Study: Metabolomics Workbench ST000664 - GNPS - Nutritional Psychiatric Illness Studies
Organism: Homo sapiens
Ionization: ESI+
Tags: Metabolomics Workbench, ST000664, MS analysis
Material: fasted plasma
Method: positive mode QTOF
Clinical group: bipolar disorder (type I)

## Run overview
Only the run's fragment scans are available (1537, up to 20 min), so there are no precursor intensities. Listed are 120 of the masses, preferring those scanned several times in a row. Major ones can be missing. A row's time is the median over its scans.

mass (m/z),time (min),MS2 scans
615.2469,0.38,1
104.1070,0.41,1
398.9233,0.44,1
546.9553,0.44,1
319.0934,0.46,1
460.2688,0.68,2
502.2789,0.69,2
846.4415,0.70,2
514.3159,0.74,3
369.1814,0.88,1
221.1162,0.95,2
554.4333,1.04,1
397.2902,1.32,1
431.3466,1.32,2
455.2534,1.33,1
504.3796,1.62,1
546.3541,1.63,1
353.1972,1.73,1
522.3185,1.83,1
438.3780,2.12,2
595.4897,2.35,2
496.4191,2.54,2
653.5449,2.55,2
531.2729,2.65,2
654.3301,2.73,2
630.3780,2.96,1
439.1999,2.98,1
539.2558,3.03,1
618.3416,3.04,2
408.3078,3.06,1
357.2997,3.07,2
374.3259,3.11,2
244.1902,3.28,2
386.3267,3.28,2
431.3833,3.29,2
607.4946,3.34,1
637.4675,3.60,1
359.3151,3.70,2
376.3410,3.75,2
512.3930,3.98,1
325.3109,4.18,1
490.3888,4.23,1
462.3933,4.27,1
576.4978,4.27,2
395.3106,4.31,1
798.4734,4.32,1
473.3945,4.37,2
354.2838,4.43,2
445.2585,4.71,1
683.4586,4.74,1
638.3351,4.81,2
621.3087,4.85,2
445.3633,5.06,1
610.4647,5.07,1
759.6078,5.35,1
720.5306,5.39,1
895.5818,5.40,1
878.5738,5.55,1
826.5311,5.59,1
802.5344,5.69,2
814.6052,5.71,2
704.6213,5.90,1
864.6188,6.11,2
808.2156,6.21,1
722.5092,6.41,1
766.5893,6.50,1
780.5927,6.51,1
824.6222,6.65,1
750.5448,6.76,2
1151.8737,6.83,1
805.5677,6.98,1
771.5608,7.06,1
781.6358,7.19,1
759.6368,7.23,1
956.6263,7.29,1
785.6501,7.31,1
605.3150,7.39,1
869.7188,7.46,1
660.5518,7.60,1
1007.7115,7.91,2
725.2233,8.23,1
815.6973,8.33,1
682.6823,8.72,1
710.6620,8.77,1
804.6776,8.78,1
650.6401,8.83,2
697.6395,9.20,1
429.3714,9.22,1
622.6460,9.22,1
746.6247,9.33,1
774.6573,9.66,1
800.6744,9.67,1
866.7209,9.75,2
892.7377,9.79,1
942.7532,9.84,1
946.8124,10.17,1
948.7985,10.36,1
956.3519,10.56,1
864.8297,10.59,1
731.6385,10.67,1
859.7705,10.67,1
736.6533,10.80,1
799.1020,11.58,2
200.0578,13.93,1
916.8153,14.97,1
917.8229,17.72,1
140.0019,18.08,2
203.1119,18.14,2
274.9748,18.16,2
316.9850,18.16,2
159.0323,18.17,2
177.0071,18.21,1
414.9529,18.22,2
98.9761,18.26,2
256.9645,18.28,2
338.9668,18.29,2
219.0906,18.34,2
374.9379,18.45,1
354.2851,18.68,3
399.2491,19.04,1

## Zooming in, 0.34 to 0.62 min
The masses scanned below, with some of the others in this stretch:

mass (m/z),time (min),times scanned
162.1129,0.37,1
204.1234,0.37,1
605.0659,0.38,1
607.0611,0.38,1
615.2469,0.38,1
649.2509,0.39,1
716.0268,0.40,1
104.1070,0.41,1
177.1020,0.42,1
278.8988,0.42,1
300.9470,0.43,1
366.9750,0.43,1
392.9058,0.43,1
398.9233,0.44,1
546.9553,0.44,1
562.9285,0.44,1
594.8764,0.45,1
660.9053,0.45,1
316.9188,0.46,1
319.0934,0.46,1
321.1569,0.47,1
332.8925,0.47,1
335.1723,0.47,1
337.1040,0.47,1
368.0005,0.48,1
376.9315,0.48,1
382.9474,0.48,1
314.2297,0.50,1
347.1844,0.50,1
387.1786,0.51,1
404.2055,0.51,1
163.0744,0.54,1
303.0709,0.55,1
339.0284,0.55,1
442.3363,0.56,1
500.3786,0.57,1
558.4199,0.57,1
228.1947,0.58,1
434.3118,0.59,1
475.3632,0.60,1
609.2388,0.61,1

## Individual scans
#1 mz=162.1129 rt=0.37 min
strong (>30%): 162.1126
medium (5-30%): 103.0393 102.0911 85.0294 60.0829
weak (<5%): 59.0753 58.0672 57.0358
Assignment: Composition C7H16NO3+; not identified further. Likely class: Organonitrogen compounds.

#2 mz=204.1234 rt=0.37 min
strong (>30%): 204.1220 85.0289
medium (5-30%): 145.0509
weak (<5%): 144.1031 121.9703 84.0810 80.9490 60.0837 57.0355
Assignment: Neutral formula C9H17NO4 ([M+H]+); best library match Acetylcarnitine, SMILES CC(=O)OC(CC(=O)[O-])C[N+](C)(C)C. Class: Fatty Acyls.

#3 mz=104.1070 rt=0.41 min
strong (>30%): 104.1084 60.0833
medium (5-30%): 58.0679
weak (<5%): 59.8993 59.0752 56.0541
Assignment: Ion formula probably C5H14NO+. Possibly formed in the source.

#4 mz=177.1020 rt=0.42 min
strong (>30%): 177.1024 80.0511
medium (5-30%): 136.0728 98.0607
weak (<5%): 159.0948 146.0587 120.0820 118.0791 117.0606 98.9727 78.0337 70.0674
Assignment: Ion formula probably C10H13N2O+. The call may need more than this one scan.

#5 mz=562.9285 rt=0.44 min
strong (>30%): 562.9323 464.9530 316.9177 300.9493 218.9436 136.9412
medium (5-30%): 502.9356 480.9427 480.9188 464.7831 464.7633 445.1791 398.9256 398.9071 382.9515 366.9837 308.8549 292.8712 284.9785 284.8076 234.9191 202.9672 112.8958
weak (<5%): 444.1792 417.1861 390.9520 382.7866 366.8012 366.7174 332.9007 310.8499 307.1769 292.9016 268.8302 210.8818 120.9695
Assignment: Reads as inorganic or metal-containing ion.

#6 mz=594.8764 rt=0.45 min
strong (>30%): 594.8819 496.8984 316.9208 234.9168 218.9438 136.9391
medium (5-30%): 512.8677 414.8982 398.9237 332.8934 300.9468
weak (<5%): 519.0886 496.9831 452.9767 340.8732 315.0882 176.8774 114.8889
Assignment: Reads as inorganic or metal-containing ion.

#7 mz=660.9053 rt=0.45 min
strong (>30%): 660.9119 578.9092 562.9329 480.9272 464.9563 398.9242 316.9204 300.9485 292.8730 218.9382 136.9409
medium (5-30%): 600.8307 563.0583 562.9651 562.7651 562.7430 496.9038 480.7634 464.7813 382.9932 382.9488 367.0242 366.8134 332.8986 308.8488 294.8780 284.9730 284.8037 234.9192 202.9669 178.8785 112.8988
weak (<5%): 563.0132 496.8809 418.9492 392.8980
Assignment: Reads as inorganic or metal-containing ion.

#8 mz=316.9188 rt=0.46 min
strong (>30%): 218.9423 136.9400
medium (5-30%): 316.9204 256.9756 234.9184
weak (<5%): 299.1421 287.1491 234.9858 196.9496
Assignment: Reads as salt cluster ion (C4H9O8PNaK2+).

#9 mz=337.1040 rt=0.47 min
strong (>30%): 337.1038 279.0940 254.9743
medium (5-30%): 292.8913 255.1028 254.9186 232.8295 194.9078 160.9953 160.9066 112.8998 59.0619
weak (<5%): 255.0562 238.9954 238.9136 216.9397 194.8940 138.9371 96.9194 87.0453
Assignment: Ion formula probably C18H18NaO5+. This ion alone may not settle the call.

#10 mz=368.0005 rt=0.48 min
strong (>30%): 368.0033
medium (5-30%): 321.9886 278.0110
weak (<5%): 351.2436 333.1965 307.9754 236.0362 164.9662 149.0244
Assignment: Reads as inorganic or metal-containing ion. This scan alone may not settle the call.

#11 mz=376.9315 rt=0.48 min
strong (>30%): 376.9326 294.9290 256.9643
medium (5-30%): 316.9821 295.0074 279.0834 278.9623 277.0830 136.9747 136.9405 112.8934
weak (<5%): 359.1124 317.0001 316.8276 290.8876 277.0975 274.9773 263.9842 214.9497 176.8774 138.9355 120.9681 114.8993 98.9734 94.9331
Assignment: Reads as inorganic or metal-containing ion.

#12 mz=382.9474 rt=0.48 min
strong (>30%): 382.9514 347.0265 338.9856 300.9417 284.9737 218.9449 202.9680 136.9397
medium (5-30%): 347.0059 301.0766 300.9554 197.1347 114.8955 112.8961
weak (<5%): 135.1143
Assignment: Reads as inorganic or metal-containing ion.

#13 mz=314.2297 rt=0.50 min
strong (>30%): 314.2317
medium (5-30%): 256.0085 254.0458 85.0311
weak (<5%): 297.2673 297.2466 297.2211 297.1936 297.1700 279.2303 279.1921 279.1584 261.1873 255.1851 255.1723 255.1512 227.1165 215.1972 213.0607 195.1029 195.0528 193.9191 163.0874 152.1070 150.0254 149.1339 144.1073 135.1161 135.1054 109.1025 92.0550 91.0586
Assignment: Ion formula probably C17H32NO4+. This scan alone may not settle the call.

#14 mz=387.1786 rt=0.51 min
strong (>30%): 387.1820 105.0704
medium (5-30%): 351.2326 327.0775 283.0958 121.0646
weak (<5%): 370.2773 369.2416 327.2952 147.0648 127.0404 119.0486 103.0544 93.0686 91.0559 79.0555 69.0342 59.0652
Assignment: Tentatively Cc1ccc(C2OC3COC(c4ccc(C)cc4)OC3C(C(O)CO)O2)cc1 (C22H26O6, [M+H]+).
Possible structures for C22H26O6 [M+H]+ (probability): Cc1ccc(C2OC3COC(c4ccc(C)cc4)OC3C(C(O)CO)O2)cc1 (58%) | Cc1ccc(COC2OC3COC(c4ccc(C)cc4)OC3C(O)C2O)cc1 (5%) | none of these (37%)

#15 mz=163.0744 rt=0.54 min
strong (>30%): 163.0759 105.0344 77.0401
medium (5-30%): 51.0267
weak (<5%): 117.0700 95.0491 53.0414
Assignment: Composition C10H11O2+; not identified further. Possibly formed in the source.

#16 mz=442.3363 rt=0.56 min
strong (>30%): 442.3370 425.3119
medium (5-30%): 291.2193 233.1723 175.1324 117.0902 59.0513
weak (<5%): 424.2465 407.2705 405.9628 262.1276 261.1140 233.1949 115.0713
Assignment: Mass differences fit NH3 to 425.3119.

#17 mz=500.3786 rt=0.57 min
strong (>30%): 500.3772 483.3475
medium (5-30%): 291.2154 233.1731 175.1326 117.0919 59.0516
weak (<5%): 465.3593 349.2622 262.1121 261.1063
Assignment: Composition C24H54NO9+; not identified further. This scan alone may not settle the call.

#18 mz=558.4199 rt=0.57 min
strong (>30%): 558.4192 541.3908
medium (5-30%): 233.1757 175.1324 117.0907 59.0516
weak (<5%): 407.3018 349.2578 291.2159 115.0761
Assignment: Composition C27H60NO10+; not identified further. This scan alone may not settle the call.

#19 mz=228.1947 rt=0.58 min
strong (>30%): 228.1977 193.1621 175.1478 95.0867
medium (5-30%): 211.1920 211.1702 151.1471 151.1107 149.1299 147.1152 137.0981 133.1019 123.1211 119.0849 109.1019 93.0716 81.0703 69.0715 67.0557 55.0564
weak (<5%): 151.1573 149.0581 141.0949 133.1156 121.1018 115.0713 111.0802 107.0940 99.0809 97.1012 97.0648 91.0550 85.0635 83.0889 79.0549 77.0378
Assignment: Mass differences fit NH3 to 211.1702. Composition C13H26NO2+; not identified further.

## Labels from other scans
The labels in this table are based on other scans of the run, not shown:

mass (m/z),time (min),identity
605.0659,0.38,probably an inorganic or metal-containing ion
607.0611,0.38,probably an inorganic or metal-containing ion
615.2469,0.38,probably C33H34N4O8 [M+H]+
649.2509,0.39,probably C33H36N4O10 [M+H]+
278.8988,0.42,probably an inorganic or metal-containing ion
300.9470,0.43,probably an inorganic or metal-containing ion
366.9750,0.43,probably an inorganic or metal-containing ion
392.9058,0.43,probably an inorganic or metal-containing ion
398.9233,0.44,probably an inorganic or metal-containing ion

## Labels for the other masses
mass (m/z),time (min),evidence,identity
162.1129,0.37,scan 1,C7H16NO3+
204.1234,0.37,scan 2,"putatively Acetylcarnitine, C9H17NO4 [M+H]+"
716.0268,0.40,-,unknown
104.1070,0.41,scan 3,tentatively C5H14NO+
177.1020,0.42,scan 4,tentatively C10H13N2O+
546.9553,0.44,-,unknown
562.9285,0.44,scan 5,probably an inorganic or metal-containing ion
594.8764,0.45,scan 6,probably an inorganic or metal-containing ion
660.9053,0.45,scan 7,probably an inorganic or metal-containing ion
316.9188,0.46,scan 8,probably a salt cluster ion
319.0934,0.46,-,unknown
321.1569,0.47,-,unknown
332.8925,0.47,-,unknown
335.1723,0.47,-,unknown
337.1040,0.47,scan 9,tentatively C18H18NaO5+
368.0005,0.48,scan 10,probably an inorganic or metal-containing ion
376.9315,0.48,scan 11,probably an inorganic or metal-containing ion
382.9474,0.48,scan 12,probably an inorganic or metal-containing ion
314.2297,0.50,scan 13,tentatively C17H32NO4+
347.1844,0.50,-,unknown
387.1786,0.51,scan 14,"tentatively Cc1ccc(C2OC3COC(c4ccc(C)cc4)OC3C(C(O)CO)O2)cc1, C22H26O6 [M+H]+"
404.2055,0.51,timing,probably [M+NH4]+ of the molecule that gives 387.1786 (C22H26O6)
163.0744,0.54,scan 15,probably C10H11O2+
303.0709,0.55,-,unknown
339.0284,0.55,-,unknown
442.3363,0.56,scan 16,unknown
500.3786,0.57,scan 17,probably C24H54NO9+
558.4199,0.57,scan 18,probably C27H60NO10+
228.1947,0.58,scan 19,probably C13H26NO2+
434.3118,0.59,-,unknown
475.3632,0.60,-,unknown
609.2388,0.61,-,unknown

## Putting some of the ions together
- At 0.51 min, 2 masses probably come from one molecule, tentatively Cc1ccc(C2OC3COC(c4ccc(C)cc4)OC3C(C(O)CO)O2)cc1 (C22H26O6): 387.1786 [M+H]+ and 404.2055 [M+NH4]+.